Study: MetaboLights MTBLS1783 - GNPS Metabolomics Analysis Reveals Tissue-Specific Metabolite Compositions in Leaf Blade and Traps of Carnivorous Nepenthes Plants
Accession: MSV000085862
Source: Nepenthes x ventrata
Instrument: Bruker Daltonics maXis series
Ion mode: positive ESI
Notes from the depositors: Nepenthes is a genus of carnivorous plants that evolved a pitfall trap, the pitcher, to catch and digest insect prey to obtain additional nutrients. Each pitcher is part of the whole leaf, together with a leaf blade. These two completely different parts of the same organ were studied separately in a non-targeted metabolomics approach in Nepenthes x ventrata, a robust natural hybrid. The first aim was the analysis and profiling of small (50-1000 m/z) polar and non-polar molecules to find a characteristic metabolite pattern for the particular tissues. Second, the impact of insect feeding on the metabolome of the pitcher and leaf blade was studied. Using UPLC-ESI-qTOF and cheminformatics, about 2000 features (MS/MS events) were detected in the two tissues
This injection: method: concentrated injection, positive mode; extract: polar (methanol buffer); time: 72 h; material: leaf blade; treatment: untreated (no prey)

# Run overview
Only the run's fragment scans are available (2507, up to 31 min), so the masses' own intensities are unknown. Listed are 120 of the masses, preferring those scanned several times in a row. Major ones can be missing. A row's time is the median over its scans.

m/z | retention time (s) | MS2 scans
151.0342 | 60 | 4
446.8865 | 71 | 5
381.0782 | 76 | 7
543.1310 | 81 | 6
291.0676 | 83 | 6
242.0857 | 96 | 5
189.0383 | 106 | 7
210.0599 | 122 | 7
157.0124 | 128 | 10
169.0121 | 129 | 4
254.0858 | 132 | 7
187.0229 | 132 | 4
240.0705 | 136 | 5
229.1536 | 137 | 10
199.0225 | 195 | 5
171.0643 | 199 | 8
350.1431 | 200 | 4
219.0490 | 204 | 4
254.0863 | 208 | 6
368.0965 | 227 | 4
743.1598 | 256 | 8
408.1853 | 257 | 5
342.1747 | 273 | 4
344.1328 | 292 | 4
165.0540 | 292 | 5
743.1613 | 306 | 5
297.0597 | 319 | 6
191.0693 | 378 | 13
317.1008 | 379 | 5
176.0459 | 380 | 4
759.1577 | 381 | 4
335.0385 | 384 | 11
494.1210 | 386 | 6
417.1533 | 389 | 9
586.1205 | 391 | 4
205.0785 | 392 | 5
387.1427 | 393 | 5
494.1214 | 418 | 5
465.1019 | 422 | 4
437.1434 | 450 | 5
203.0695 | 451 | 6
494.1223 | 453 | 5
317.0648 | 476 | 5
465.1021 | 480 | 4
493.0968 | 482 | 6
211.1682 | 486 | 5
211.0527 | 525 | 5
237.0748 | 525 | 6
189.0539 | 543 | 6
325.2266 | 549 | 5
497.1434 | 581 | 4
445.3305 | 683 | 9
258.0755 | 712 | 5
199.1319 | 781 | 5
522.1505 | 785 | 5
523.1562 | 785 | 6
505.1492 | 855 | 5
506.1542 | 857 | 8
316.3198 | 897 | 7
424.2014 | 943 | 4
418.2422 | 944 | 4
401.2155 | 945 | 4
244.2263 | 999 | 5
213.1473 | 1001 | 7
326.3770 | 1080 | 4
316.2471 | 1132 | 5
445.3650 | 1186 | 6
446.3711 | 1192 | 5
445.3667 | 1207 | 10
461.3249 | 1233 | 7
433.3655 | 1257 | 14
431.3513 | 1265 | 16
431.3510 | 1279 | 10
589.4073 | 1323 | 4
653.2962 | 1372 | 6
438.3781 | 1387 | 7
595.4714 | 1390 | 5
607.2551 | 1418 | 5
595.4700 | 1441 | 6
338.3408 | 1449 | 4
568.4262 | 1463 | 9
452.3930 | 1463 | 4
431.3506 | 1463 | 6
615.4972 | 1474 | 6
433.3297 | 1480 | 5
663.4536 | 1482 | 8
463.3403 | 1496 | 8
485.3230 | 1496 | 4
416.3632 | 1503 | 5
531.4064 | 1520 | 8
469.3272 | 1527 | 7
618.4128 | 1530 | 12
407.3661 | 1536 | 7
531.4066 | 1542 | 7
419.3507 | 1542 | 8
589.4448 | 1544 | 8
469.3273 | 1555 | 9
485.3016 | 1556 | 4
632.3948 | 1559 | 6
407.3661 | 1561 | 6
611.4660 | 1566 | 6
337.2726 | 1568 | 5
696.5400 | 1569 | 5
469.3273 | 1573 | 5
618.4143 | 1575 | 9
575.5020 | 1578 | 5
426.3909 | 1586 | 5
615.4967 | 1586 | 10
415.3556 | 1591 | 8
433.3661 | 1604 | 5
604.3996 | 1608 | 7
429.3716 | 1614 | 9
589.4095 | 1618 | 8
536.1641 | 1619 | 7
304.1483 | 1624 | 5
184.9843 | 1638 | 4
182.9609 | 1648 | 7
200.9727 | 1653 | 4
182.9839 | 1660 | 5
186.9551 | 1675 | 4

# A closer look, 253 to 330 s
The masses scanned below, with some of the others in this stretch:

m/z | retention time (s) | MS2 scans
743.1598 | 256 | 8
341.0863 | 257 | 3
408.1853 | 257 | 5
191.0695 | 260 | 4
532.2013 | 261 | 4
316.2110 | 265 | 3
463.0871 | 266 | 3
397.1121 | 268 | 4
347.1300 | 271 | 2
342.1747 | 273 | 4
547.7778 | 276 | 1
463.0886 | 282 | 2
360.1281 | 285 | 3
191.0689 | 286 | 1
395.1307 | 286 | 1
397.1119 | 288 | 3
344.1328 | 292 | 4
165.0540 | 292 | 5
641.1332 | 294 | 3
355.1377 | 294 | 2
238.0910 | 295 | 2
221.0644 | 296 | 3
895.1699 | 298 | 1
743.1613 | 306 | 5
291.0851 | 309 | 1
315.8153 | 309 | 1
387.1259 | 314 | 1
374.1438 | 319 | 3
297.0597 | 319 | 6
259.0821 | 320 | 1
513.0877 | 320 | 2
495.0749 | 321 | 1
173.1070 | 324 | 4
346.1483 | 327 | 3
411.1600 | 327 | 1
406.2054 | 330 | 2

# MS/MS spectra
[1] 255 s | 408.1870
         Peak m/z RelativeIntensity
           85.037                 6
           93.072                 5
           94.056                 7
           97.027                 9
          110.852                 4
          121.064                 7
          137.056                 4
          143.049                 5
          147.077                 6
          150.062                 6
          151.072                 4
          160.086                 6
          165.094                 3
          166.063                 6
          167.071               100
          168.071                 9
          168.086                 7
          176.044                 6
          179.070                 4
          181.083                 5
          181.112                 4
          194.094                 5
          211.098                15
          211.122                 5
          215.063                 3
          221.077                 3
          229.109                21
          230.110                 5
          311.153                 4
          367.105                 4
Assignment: Ion formula C17H30NO10+; adduct and structure open. This scan alone may not settle the call.

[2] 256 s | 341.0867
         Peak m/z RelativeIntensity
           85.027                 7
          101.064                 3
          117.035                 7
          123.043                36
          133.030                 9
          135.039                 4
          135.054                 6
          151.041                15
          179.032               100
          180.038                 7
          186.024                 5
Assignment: Best ion formula, uncertain: C15H17O9+. This scan alone may not settle the call. Much of the strong signal is not assigned to this ion.

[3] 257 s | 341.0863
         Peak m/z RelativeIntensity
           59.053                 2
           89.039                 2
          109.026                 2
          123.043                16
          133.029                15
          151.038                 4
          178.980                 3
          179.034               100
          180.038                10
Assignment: Esculin, C15H16O9, [M+H]+, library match (level 2). SMILES c1cc2cc(OC3OC(CO)C(O)C(O)C3O)c(O)cc2oc1=O Alternative with the same formula: Cichoriin (O=c1ccc2cc(O)c(OC3OC(CO)C(O)C(O)C3O)cc2o1).
Fragment ions:
- m/z 123.043 C7H7O2+
- m/z 133.029 C8H5O2+
- m/z 151.038 C8H7O3+
- m/z 179.034 C9H7O4+

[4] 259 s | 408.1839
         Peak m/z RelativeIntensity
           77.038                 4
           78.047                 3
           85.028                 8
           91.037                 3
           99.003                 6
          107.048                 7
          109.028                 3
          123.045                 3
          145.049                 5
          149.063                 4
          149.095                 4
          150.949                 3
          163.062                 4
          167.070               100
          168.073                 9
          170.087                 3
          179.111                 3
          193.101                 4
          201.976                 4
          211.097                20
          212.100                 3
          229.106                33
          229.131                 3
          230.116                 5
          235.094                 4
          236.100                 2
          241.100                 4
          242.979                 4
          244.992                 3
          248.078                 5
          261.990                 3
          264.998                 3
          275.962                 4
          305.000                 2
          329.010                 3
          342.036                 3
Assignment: Likely formula C17H26O10 ([M+NH4]+, ion C17H30NO10+). Confidence 0.94.
Structure candidates for C17H26O10 [M+NH4]+, most likely first:
- COc1cc(CC(O)CO)cc(OC)c1OC1OC(CO)C(O)C(O)C1O, p=0.52
- Todatriol glucoside, COc1cc(CC(O)COC2OC(CO)C(O)C(O)C2O)cc(O)c1OC, p=0.10
- COc1cc(CC(O)COC2OC(CO)C(O)C(O)C2O)cc(OC)c1O, p=0.06
- other, p=0.32
Fragment ions:
- m/z 77.038 C6H5+
- m/z 85.028 C4H5O2+
- m/z 107.048 C7H7O+
- m/z 145.049 C6H9O4+
- m/z 167.070 C9H11O3+
- m/z 211.097 C11H15O4+
- m/z 229.106 C11H17O5+
- m/z 230.116 C14H16NO2+

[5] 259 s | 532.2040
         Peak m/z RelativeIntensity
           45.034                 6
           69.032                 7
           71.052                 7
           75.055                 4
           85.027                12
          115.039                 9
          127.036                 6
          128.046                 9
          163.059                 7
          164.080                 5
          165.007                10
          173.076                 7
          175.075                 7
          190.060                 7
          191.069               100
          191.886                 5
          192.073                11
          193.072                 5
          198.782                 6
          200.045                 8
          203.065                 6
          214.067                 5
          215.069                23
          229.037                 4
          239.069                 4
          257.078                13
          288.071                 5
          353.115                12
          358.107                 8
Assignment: Likely formula C23H30O13 ([M+NH4]+, ion C23H34NO13+). Confidence 0.87. Class: Organooxygen compounds. This scan alone may not settle the call.
Fragment ions:
- m/z 45.034 C2H5O+
- m/z 85.027 C4H5O2+
- m/z 115.039 C5H7O3+
- m/z 163.059 C6H11O5+
- m/z 175.075 C11H11O2+
- m/z 191.069 C11H11O3+
- m/z 215.069 C13H11O3+
- m/z 239.069 C15H11O3+
- m/z 288.071 C11H14NO8+

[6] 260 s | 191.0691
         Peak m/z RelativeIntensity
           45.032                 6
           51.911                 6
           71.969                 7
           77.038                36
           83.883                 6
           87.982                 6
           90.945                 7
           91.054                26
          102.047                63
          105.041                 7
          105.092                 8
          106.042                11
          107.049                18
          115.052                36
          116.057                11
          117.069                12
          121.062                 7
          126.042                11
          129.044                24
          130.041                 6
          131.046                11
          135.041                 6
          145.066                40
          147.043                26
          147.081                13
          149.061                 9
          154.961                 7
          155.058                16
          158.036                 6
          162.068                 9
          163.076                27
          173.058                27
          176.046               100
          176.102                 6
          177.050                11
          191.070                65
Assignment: Likely formula C11H10O3 ([M+H]+, ion C11H11O3+). Confidence 0.94.
Fragment ions:
- m/z 77.038 C6H5+
- m/z 91.054 C7H7+
- m/z 102.047 C8H6+•
- m/z 106.042 C7H6O+•
- m/z 107.049 C7H7O+ (C4H4O2 lost)
- m/z 147.043 C9H7O2+ (C2H4O lost)
- m/z 147.081 C10H11O+ (CO2 lost)
- m/z 163.076 C10H11O2+ (CO lost)
- m/z 176.046 C10H8O3+•
- m/z 191.070 precursor

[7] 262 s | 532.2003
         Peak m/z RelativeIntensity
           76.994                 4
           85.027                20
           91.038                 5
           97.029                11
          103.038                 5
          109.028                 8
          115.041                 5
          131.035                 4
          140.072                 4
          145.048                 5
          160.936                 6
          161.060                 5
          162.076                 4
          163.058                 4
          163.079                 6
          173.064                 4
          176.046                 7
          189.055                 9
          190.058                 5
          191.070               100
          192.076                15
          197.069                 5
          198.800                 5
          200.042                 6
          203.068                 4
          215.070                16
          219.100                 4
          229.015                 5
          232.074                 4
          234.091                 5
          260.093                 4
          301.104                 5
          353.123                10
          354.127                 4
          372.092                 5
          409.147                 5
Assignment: Likely formula C23H30O13 ([M+NH4]+, ion C23H34NO13+). Confidence 0.88.
Fragment ions:
- m/z 85.027 C4H5O2+
- m/z 91.038 C3H7O3+
- m/z 97.029 C5H5O2+
- m/z 103.038 C4H7O3+
- m/z 109.028 C6H5O2+
- m/z 161.060 C10H9O2+
- m/z 162.076 C6H12NO4+
- m/z 189.055 C11H9O3+
- m/z 191.070 C11H11O3+
- m/z 215.070 C13H11O3+
- m/z 219.100 C13H15O3+
- m/z 234.091 C16H12NO+
- m/z 260.093 C14H14NO4+
- m/z 353.123 C17H21O8+
- m/z 372.092 C15H18NO10+
- m/z 409.147 C20H25O9+

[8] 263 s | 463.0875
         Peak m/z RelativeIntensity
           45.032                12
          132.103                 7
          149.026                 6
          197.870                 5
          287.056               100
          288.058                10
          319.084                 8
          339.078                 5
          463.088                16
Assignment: Ion formula C21H19O12+; adduct and structure open. This scan alone may not settle the call.

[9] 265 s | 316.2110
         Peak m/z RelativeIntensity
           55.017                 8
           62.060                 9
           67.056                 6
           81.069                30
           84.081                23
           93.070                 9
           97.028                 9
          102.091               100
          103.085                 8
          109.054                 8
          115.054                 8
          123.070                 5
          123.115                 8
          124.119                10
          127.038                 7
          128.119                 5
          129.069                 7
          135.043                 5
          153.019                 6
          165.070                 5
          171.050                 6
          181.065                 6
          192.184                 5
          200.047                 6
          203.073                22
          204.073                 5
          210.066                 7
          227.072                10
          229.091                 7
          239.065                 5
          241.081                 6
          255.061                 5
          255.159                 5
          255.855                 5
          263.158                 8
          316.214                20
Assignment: Best ion formula, uncertain: C16H30NO5+. Confidence 0.81.
Structure candidates for C16H29NO5 [M+H]+, most likely first:
- COC(=O)CCC(=O)OCCN1C(C)(C)CC(O)CC1(C)C, p=0.14
- other, p=0.86
Fragment ions:
- m/z 55.017 C3H3O+
- m/z 62.060 C2H8NO+
- m/z 81.069 C6H9+
- m/z 84.081 C5H10N+
- m/z 93.070 C7H9+
- m/z 97.028 C5H5O2+
- m/z 102.091 C5H12NO+
- m/z 115.054 C9H7+
- m/z 127.038 C6H7O3+
- m/z 129.069 C10H9+
- m/z 153.019 C7H5O4+
- m/z 165.070 C13H9+
- m/z 255.159 C14H23O4+ (C2H7NO lost)
- m/z 316.214 precursor

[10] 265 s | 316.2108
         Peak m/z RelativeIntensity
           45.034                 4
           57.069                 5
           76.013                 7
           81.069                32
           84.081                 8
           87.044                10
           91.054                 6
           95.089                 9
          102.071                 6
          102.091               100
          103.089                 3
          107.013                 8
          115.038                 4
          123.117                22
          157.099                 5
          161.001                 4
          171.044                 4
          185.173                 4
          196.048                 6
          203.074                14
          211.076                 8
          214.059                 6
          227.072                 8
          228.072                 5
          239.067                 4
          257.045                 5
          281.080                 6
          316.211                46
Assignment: Likely formula C16H29NO5 ([M+H]+, ion C16H30NO5+). Confidence 0.82.
Structure candidates for C16H29NO5 [M+H]+, most likely first:
- COC(=O)CCC(=O)OCCN1C(C)(C)CC(O)CC1(C)C, p=0.38
- other, p=0.62
Fragment ions:
- m/z 45.034 C2H5O+
- m/z 57.069 C4H9+
- m/z 81.069 C6H9+
- m/z 84.081 C5H10N+
- m/z 87.044 C4H7O2+
- m/z 91.054 C7H7+
- m/z 102.091 C5H12NO+
- m/z 123.117 C9H15+
- m/z 316.211 precursor

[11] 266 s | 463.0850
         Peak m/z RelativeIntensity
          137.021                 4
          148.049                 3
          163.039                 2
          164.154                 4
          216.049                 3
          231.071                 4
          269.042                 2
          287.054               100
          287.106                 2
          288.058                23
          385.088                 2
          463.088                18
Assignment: Ion formula C21H19O12+; adduct and structure open. Confidence 0.99. Class: Flavonoids.
Structure candidates, most likely first:
- O=C(O)C1OC(Oc2cc3c(O)cc(O)cc3[o+]c2-c2ccc(O)c(O)c2)C(O)C(O)C1O as [M]+, p=0.10
- O=C(O)C1OC(Oc2cc(O)c3cc(O)c(-c4ccc(O)c(O)c4)[o+]c3c2)C(O)C(O)C1O as [M]+, p=0.05
- Luteolin 7-glucuronide, O=C(O)C1OC(Oc2cc(O)c3c(=O)cc(-c4ccc(O)c(O)c4)oc3c2)C(O)C(O)C1O as [M+H]+, p=0.04
- other, p=0.81
Fragment ions:
- m/z 287.054 C15H11O6+
- m/z 463.088 precursor

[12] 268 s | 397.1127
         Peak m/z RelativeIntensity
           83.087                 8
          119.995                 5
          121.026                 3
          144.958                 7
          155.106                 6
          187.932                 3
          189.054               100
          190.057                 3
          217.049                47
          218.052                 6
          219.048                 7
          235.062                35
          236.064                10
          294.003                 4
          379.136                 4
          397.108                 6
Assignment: Precursor loses C6H10O5 to 235.062, C6H12O6 to 217.049.

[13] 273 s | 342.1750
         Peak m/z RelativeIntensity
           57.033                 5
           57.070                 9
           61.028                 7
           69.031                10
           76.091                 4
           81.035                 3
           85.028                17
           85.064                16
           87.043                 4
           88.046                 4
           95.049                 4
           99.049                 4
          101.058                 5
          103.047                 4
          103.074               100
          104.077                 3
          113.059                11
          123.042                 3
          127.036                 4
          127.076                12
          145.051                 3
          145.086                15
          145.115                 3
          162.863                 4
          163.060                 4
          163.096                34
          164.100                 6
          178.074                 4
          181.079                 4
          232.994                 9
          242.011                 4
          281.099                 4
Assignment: Likely formula C13H24O9 ([M+NH4]+, ion C13H28NO9+). Confidence 0.96. Class: Fatty Acyls.
Fragment ions:
- m/z 57.033 C3H5O+
- m/z 57.070 C4H9+
- m/z 61.028 C2H5O2+
- m/z 85.028 C4H5O2+
- m/z 85.064 C5H9O+
- m/z 103.074 C5H11O2+
- m/z 113.059 C6H9O2+
- m/z 127.076 C7H11O2+
- m/z 145.086 C7H13O3+
- m/z 163.060 C6H11O5+
- m/z 163.096 C7H15O4+

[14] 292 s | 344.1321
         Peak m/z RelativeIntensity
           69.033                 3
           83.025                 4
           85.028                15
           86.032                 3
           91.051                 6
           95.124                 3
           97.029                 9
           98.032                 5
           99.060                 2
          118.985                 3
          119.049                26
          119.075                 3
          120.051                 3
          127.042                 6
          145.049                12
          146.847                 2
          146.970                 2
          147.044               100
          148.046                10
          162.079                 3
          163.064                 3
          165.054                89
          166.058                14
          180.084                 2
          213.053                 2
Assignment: Likely formula C15H18O8 ([M+NH4]+, ion C15H22NO8+). Confidence 0.97. Class: Organooxygen compounds.
Fragment ions:
- m/z 85.028 C4H5O2+
- m/z 97.029 C5H5O2+
- m/z 119.049 C8H7O+
- m/z 145.049 C6H9O4+
- m/z 147.044 C9H7O2+
- m/z 165.054 C9H9O3+

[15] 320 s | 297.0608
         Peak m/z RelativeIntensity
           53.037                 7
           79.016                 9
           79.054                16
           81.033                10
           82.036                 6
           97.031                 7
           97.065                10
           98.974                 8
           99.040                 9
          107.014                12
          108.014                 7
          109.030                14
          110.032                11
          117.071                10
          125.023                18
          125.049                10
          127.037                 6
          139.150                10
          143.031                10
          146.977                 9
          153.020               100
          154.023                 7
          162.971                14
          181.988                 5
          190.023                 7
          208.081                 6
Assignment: Ion formula C13H13O8+; adduct and structure open. This scan alone may not settle the call. Much of the strong signal is not assigned to this ion.

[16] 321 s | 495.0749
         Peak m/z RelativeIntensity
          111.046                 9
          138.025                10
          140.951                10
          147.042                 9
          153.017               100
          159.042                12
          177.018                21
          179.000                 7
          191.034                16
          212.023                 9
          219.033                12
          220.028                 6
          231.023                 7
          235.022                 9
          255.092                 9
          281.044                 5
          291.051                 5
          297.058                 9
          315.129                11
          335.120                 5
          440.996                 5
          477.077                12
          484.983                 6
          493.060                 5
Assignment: Best ion formula, uncertain: C21H19O14+. Confidence 0.71.
Fragment ions:
- m/z 153.017 C7H5O4+
- m/z 177.018 C9H5O4+
- m/z 191.034 C10H7O4+
- m/z 235.022 C11H7O6+
- m/z 281.044 C16H9O5+
- m/z 297.058 C13H13O8+

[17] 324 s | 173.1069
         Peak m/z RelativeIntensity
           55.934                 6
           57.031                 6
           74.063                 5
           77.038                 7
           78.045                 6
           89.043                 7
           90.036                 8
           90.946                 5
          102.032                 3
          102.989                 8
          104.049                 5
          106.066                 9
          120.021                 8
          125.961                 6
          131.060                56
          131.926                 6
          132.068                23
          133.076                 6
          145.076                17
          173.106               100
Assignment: Ion formula C11H13N2+; adduct and structure open. Confidence 0.98.
Fragment ions:
- m/z 77.038 C6H5+ (C5H8N2 lost)
- m/z 104.049 C7H6N+ (C4H7N lost)
- m/z 131.060 C8H7N2+ (C3H6 lost)
- m/z 132.068 C8H8N2+•
- m/z 133.076 C8H9N2+ (C3H4 lost)
- m/z 145.076 C9H9N2+ (C2H4 lost)
- m/z 173.106 precursor

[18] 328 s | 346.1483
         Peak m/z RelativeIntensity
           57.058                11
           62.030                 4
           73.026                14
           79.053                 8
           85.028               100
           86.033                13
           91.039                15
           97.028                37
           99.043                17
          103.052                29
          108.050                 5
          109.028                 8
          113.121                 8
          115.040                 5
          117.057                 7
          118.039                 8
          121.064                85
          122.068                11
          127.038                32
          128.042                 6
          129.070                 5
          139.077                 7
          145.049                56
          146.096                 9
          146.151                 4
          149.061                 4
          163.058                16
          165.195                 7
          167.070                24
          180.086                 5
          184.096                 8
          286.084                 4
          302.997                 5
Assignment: Likely formula C15H20O8 ([M+NH4]+, ion C15H24NO8+). Confidence 0.96.
Structure candidates for C15H20O8 [M+NH4]+, most likely first:
- 3-phenyllactyl-glucose, O=C(OC1OC(CO)C(O)C(O)C1O)C(O)Cc1ccccc1, p=0.14
- O=C(O)C(Cc1ccccc1)OC1OC(CO)C(O)C(O)C1O (in silico), p=0.06
- O=C(O)C(COC1OC(CO)C(O)C(O)C1O)c1ccccc1, p=0.03
- other, p=0.77
Fragment ions:
- m/z 79.053 C6H7+
- m/z 85.028 C4H5O2+
- m/z 91.039 C3H7O3+
- m/z 97.028 C5H5O2+
- m/z 99.043 C5H7O2+
- m/z 109.028 C6H5O2+
- m/z 121.064 C8H9O+
- m/z 127.038 C6H7O3+
- m/z 129.070 C10H9+
- m/z 145.049 C6H9O4+
- m/z 167.070 C9H11O3+
- m/z 180.086 C6H14NO5+
- m/z 184.096 C9H14NO3+

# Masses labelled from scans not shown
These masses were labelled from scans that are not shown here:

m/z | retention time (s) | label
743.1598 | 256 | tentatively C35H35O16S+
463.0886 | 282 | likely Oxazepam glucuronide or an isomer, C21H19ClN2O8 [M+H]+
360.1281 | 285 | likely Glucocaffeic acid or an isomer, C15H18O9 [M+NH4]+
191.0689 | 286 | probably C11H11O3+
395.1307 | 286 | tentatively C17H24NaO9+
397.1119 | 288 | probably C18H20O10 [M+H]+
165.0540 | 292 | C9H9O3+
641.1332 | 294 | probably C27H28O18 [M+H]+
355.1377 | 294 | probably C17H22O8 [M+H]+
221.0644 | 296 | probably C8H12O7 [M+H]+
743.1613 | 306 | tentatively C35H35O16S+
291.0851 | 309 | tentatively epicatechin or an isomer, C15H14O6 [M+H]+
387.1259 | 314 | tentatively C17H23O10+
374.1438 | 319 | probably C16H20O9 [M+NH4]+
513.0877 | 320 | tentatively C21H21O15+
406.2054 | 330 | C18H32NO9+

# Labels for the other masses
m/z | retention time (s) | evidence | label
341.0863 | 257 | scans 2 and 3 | putatively Esculin or an isomer, C15H16O9 [M+H]+
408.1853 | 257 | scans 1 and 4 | probably C17H26O10 [M+NH4]+
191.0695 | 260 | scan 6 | probably C11H10O3 [M+H]+
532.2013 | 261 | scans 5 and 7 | probably C23H30O13 [M+NH4]+
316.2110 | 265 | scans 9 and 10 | probably C16H29NO5 [M+H]+
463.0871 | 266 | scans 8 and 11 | probably C21H19O12+
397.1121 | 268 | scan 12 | no label
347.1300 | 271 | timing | probably [M+Na]+ of the molecule that gives 342.1747 (C13H24O9)
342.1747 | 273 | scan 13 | probably C13H24O9 [M+NH4]+
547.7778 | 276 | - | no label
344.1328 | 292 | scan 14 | probably C15H18O8 [M+NH4]+
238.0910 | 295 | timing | probably [M+NH4]+ of the molecule that gives 221.0644 (C8H12O7)
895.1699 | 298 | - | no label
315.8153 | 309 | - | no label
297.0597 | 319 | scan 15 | probably C13H13O8+ (the spectrum may be mixed)
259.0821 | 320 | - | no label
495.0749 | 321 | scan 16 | tentatively C21H19O14+
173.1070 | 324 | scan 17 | C11H13N2+
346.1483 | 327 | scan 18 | probably C15H20O8 [M+NH4]+
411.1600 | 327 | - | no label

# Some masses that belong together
- At 273 s, 2 masses probably come from one molecule, C13H24O9: 342.1747 [M+NH4]+ and 347.1300 [M+Na]+.
- At 296 s, 2 masses probably come from one molecule, C8H12O7: 221.0644 [M+H]+ and 238.0910 [M+NH4]+.